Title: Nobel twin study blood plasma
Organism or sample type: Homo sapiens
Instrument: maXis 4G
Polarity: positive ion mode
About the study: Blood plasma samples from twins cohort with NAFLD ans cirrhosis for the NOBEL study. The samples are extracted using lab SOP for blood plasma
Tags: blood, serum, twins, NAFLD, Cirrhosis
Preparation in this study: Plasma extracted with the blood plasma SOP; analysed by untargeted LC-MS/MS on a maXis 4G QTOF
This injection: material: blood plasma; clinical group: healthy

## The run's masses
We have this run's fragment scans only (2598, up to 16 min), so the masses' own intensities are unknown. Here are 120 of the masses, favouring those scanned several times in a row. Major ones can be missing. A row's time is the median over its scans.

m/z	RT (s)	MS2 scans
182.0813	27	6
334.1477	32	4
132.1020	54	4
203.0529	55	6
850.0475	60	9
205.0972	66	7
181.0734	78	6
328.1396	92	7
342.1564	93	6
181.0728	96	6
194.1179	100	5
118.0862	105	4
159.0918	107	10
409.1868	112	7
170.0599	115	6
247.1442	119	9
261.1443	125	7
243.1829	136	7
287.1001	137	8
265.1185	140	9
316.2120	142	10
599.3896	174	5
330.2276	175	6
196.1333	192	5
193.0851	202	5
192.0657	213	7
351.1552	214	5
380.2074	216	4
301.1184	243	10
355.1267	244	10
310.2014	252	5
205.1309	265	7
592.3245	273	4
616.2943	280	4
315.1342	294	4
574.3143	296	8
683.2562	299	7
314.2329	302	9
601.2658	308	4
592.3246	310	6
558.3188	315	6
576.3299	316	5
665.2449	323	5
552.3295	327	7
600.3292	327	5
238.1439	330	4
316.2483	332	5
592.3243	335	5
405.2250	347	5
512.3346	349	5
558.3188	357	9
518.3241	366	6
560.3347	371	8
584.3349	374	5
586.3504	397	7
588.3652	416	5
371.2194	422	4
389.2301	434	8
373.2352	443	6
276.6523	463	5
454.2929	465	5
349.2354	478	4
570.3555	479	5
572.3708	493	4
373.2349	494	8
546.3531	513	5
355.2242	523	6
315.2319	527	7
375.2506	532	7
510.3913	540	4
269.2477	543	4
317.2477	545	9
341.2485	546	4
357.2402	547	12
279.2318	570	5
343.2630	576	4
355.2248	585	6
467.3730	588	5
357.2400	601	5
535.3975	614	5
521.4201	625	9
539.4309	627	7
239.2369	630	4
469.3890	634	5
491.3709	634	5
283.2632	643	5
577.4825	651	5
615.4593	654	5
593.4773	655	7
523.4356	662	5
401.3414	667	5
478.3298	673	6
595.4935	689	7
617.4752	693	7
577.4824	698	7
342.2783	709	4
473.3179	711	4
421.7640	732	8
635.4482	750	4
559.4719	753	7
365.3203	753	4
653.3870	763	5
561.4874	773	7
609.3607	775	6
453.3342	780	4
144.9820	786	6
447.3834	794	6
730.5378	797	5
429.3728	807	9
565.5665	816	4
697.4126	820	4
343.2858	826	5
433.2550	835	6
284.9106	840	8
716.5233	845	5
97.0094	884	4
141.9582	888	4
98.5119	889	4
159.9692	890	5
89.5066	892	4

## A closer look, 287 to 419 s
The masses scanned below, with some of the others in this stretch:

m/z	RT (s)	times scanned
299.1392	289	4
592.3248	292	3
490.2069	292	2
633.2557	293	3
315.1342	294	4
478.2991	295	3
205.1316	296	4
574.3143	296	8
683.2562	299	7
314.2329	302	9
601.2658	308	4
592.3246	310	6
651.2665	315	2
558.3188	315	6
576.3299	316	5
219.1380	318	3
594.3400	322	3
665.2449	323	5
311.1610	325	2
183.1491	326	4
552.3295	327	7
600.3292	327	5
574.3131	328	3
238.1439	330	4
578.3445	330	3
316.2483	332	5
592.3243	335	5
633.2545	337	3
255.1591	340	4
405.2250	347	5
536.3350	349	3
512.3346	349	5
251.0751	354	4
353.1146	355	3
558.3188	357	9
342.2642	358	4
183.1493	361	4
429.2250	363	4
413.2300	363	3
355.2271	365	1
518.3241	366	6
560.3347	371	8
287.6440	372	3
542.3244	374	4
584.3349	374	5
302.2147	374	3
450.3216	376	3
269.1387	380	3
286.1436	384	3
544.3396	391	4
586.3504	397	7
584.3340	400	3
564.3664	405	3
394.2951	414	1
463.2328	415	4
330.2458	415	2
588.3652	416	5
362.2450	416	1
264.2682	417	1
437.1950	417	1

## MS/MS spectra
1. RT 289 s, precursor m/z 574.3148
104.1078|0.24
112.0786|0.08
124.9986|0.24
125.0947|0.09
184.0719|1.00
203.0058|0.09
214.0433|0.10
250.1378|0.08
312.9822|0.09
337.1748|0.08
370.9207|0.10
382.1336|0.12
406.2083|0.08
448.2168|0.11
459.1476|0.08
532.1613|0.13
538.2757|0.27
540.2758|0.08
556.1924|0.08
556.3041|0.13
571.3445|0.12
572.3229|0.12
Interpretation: Tentative composition C28H49NO9P+. A better scan would help confirm this.

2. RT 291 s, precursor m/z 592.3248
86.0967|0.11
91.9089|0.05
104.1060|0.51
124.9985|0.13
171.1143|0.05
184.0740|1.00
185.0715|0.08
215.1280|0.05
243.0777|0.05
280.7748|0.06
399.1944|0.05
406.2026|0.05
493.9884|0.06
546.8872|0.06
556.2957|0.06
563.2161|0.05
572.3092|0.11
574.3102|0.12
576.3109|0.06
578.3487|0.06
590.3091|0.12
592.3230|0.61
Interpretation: Likely formula C28H50NO10P ([M+H]+, ion C28H51NO10P+). Estimated probability 0.82.
Candidates for C28H50NO10P [M+H]+, with the chance of each:
- 2-(prostaglandin H2)-glycero-3-phosphocholine, CCCCCC(O)C=CC1C2CC(OO2)C1CC=CCCCC(=O)OC(CO)COP(=O)([O-])OCC[N+](C)(C)C: 0.38
- 2-(prostaglandin E2)-glycero-3-phosphocholine, CCCCCC(O)C=CC1C(O)CC(=O)C1CC=CCCCC(=O)OC(CO)COP(=O)([O-])OCC[N+](C)(C)C: 0.37
- none of these: 0.25
Peak formulas, by exact mass:
- 592.3230 C28H51NO10P+ (precursor)
- 243.0777 C11H16O4P+
- 215.1280 C11H19O4+
- 184.0740 C5H15NO4P+
- 104.1060 C5H14NO+
- 86.0967 C5H12N+

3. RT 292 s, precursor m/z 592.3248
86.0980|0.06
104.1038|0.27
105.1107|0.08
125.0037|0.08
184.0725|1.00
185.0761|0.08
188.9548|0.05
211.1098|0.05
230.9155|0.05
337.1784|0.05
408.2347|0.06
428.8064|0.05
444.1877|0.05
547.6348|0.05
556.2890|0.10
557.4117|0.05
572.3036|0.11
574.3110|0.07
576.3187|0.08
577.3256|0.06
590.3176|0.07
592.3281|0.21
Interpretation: Likely formula C28H50NO10P ([M+H]+, ion C28H51NO10P+). Estimated probability 0.80. Likely class: Fatty Acyls.
Candidates for C28H50NO10P [M+H]+, with the chance of each:
- 2-(prostaglandin H2)-glycero-3-phosphocholine, CCCCCC(O)C=CC1C2CC(OO2)C1CC=CCCCC(=O)OC(CO)COP(=O)([O-])OCC[N+](C)(C)C: 0.38
- 2-(prostaglandin E2)-glycero-3-phosphocholine, CCCCCC(O)C=CC1C(O)CC(=O)C1CC=CCCCC(=O)OC(CO)COP(=O)([O-])OCC[N+](C)(C)C: 0.35
- none of these: 0.27
Peak formulas, by exact mass:
- 592.3281 C28H51NO10P+ (precursor)
- 337.1784 C15H30O6P+
- 211.1098 C8H20O4P+
- 184.0725 C5H15NO4P+

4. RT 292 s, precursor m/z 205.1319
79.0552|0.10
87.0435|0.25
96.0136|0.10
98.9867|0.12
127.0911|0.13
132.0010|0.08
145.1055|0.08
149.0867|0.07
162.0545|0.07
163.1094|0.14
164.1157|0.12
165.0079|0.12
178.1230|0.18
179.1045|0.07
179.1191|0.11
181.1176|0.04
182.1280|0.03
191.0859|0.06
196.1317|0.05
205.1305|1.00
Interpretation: Tentative composition C10H18N2NaO+. A better scan would help confirm this.

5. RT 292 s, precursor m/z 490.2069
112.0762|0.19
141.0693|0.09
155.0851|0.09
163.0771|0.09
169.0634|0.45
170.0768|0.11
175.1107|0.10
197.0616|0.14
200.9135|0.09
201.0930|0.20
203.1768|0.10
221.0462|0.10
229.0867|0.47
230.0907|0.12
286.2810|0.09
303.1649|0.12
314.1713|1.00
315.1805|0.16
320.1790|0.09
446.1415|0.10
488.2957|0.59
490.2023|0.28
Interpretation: Tentative composition C25H32NO9+. Estimated probability 0.57.
Peak formulas, by exact mass:
- 490.2023 C25H32NO9+ (precursor)
- 315.1805 C16H27O6+ loss of C9H5NO3
- 314.1713 C16H26O6+•
- 229.0867 C14H13O3+
- 175.1107 C12H15O+
- 155.0851 C12H11+
- 141.0693 C11H9+
- 112.0762 C6H10NO+

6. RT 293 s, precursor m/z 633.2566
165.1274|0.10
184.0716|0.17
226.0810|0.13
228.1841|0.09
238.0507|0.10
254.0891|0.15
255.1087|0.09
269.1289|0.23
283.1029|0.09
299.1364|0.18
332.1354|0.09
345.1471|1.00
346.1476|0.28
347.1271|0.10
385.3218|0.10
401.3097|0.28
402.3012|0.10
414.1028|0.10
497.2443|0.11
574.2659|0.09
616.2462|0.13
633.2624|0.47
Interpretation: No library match. No confident formula. By mass alone: 165.1274 C11H17O+.

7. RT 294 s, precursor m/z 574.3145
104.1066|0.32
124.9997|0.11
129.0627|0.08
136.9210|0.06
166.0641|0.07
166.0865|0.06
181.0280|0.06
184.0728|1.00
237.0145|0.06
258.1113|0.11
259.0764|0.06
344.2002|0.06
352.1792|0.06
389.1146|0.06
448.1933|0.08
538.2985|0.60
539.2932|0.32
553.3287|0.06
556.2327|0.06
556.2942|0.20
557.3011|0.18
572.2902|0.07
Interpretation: Elutes with scan 2, and the two masses fit one molecule, C28H50NO10P, as [M+H]+ there and [M+H-H2O]+ here. From this scan alone: A weak lead: LPC 20:5;O2, C28H48NO9P, [M+H]+. Estimated probability 0.58.
Peak formulas, by exact mass:
- 258.1113 C15H16NO3+
- 184.0728 C5H15NO4P+
- 166.0865 C9H12NO2+
- 166.0641 C12H8N+
- 124.9997 C2H6O4P+
- 104.1066 C5H14NO+

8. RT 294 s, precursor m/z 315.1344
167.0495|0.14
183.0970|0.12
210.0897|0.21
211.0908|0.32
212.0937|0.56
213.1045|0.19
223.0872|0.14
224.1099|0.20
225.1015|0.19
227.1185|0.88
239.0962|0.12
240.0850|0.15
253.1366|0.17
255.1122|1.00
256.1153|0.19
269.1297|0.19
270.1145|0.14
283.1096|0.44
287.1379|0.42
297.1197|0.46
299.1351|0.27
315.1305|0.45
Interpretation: The ion is C17H19N2O4+.

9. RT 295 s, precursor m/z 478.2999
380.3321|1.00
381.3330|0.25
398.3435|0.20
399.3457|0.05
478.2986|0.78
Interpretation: Tentative composition C27H44NO4S+. A better scan would help confirm this. Estimated probability 0.70.
Peak formulas, by exact mass:
- 478.2986 C27H44NO4S+ (precursor)
- 380.3321 C27H42N+ loss of H2O4S

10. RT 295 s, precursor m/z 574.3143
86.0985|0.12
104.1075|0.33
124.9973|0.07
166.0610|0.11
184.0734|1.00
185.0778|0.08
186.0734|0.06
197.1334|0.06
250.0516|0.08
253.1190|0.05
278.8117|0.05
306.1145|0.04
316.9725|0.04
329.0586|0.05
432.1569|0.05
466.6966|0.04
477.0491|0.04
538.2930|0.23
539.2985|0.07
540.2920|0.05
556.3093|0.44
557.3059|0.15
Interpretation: Elutes with scan 2, and together they fit one molecule, C28H50NO10P, as [M+H]+ there and [M+H-H2O]+ here. So this ion is probably C28H49NO9P+.
Candidates for C28H50NO10P [M+H-H2O]+, with the chance of each:
- 2-(prostaglandin E2)-glycero-3-phosphocholine, CCCCCC(O)C=CC1C(O)CC(=O)C1CC=CCCCC(=O)OC(CO)COP(=O)([O-])OCC[N+](C)(C)C: 0.15
- 2-(prostaglandin H2)-glycero-3-phosphocholine, CCCCCC(O)C=CC1C2CC(OO2)C1CC=CCCCC(=O)OC(CO)COP(=O)([O-])OCC[N+](C)(C)C: 0.12
- none of these: 0.73
Peak formulas, by exact mass:
- 538.2930 C28H45NO7P+ loss of 2 H2O
- 253.1190 C10H22O5P+
- 184.0734 C5H15NO4P+
- 104.1075 C5H14NO+

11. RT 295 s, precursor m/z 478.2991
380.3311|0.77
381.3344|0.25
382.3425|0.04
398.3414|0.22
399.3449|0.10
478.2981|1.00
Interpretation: Tentative composition C27H44NO4S+. Estimated probability 0.63. Likely class: Steroids and steroid derivatives.
Peak formulas, by exact mass:
- 478.2981 C27H44NO4S+ (precursor)
- 398.3414 C27H44NO+ loss of SO3
- 380.3311 C27H42N+ loss of H2O4S

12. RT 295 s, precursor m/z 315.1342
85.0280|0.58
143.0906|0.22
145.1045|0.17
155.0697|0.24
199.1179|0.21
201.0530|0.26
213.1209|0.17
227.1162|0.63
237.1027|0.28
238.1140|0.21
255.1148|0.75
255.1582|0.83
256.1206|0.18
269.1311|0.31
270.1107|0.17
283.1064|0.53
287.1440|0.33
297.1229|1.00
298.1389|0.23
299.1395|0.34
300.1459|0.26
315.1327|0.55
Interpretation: The ion is C17H19N2O4+.

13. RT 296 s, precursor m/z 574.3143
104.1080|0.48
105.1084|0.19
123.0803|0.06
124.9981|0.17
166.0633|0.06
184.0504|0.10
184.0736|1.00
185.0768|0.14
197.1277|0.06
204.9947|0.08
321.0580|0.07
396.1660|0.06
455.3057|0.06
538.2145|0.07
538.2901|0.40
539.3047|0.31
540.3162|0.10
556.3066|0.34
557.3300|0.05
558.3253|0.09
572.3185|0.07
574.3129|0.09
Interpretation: Appears at about the same time as scan 2, and the two masses fit one molecule, C28H50NO10P, as [M+H]+ there and [M+H-H2O]+ here. The ion is then C28H49NO9P+.

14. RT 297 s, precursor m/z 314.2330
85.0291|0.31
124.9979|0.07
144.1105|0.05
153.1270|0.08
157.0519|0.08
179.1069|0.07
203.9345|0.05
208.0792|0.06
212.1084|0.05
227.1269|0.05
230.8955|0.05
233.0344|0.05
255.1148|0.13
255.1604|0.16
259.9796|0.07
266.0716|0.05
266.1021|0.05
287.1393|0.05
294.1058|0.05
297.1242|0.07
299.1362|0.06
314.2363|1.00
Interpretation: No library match. No confident formula. Mass differences fit C3H9N to 255.1604. By mass alone: 153.1270 C10H17O+.

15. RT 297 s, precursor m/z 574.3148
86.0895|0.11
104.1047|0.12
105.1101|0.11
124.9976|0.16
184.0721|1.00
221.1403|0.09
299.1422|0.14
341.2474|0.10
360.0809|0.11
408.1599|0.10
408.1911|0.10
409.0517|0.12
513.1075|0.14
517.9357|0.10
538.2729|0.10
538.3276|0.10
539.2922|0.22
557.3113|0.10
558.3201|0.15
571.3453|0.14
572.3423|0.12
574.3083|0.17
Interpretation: Elutes with scan 2, and the two masses fit one molecule, C28H50NO10P, as [M+H]+ there and [M+H-H2O]+ here. The ion is then C28H49NO9P+.

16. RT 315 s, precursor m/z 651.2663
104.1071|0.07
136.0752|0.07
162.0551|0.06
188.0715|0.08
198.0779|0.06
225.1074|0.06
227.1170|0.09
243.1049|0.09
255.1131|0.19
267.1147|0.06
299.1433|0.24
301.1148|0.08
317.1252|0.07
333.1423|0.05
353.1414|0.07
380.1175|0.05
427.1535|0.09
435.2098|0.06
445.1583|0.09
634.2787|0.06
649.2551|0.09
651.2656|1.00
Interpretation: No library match. No confident formula. By mass alone: 136.0752 C8H10NO+, 104.1071 C5H14NO+. Possible markers: 136.0752 (tyrosine immonium), 104.1071 (choline).

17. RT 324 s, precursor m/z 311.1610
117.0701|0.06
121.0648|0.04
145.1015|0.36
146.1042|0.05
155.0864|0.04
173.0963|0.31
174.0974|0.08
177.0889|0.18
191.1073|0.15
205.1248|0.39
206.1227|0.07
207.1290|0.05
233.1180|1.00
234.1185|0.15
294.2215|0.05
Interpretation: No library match. No confident formula. By mass alone: 145.1015 C11H13+, 117.0701 C9H9+.

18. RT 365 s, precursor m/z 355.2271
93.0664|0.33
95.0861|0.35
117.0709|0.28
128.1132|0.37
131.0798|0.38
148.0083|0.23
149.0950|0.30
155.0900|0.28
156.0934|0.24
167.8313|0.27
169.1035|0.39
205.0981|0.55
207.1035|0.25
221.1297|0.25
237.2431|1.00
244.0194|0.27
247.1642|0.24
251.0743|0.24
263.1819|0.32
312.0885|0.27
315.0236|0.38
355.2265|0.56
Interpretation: Tentative composition C23H31O3+. Some main peaks are unassigned, so the spectrum may be mixed.

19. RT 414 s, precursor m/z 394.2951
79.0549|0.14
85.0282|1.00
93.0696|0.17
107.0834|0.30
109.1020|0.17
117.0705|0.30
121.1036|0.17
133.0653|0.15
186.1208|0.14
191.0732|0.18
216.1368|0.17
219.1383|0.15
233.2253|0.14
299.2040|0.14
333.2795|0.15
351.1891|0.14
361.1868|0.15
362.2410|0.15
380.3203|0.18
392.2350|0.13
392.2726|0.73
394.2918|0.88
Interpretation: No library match. No confident formula. By mass alone: 93.0696 C7H9+, 85.0282 C4H5O2+.

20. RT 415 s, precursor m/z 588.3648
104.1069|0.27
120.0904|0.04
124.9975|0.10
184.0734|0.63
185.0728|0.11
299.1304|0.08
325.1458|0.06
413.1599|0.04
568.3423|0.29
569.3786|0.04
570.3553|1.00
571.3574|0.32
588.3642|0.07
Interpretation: Likely formula C30H54NO8P ([M+H]+, ion C30H55NO8P+). Estimated probability 0.88. Likely class: Glycerophospholipids.
Peak formulas, by exact mass:
- 588.3642 C30H55NO8P+ (precursor)
- 570.3553 C30H53NO7P+ loss of H2O
- 184.0734 C5H15NO4P+
- 104.1069 C5H14NO+

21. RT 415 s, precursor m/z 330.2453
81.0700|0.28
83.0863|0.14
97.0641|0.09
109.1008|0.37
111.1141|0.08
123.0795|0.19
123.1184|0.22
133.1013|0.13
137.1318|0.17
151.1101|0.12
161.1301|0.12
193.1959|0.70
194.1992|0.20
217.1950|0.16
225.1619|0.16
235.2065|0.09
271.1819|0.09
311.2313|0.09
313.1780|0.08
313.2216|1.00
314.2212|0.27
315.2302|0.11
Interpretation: Tentative composition C18H36NO2S+. A better scan would help confirm this.

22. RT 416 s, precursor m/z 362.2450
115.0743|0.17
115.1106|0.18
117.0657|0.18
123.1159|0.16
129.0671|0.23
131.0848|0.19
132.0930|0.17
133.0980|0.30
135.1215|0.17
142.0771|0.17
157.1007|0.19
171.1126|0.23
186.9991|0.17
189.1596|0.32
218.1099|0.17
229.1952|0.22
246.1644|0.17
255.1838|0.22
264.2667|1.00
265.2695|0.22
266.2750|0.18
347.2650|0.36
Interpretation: Tentative composition C18H37NO4P+. A better scan would help confirm this.

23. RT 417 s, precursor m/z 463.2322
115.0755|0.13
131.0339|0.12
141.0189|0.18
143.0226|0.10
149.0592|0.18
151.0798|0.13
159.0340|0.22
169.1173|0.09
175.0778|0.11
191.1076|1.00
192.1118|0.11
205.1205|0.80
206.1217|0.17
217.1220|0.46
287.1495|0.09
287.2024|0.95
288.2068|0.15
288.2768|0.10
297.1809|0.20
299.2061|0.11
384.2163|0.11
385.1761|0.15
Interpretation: The ion is C25H35O8+. A better scan would help confirm this.

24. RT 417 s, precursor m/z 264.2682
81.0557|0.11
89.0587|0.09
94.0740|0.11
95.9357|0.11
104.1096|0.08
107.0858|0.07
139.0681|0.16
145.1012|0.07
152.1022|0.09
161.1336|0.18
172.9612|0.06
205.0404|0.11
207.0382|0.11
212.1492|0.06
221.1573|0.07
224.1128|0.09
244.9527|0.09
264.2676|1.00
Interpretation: Tentative composition C18H34N+. A better scan would help confirm this.

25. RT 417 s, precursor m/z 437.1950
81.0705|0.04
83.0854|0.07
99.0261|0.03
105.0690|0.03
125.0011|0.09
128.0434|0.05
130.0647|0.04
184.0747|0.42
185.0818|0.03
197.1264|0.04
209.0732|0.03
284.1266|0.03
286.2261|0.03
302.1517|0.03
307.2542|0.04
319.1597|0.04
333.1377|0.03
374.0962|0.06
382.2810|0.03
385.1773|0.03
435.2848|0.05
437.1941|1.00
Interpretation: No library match. No confident formula. By mass alone: 130.0647 C9H8N+, 83.0854 C6H11+.

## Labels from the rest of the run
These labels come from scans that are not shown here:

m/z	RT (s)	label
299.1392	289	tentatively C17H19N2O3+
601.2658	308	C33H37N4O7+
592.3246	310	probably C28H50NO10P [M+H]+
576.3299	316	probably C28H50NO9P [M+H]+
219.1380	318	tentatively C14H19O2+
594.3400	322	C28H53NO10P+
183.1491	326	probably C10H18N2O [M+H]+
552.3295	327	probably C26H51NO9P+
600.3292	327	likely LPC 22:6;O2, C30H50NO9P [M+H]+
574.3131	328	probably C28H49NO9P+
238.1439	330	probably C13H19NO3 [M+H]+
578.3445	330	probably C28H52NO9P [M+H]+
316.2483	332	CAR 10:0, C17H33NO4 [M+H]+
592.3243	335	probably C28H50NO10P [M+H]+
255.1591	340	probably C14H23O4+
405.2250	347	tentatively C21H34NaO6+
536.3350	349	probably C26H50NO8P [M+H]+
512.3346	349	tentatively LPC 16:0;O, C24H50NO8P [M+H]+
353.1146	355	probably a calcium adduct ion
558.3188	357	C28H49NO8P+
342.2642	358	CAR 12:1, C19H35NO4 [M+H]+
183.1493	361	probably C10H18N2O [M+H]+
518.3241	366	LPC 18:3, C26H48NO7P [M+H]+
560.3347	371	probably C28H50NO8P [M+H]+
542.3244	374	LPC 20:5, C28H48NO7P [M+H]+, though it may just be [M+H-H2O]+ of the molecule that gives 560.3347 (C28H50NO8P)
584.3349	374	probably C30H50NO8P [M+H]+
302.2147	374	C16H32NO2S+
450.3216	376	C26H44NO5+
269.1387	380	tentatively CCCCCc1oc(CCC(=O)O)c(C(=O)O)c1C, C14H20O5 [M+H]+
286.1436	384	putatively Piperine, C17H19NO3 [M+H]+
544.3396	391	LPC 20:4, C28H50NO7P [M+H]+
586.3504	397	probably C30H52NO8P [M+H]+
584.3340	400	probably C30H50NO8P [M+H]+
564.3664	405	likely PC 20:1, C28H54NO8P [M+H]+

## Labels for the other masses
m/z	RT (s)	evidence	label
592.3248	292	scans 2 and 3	probably C28H50NO10P [M+H]+
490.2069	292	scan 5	tentatively C25H32NO9+
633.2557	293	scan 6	not assigned
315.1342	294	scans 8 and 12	probably C17H19N2O4+
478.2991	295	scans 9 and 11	tentatively C27H44NO4S+
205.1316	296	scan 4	tentatively C10H18N2NaO+
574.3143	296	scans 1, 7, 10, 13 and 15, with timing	tentatively LPC 20:5;O2, C28H48NO9P [M+H]+, though it may just be [M+H-H2O]+ of the molecule that gives 592.3248 (C28H50NO10P)
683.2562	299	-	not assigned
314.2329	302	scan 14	not assigned
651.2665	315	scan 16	not assigned
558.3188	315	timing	probably [M+H-H2O]+ of the molecule that gives 576.3299 (C28H50NO9P)
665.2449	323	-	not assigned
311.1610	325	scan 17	not assigned
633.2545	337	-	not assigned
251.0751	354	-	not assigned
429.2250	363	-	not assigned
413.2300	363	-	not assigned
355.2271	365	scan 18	tentatively C23H31O3+ (the spectrum may be mixed)
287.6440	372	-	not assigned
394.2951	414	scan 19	not assigned
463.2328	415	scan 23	probably C25H35O8+
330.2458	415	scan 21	tentatively C18H36NO2S+
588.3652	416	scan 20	probably C30H54NO8P [M+H]+
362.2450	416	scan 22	tentatively C18H37NO4P+
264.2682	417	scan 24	tentatively C18H34N+
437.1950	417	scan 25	not assigned

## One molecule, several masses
- At 316 s, 2 masses probably come from one molecule, C28H50NO9P: 576.3299 [M+H]+ and 558.3188 [M+H-H2O]+.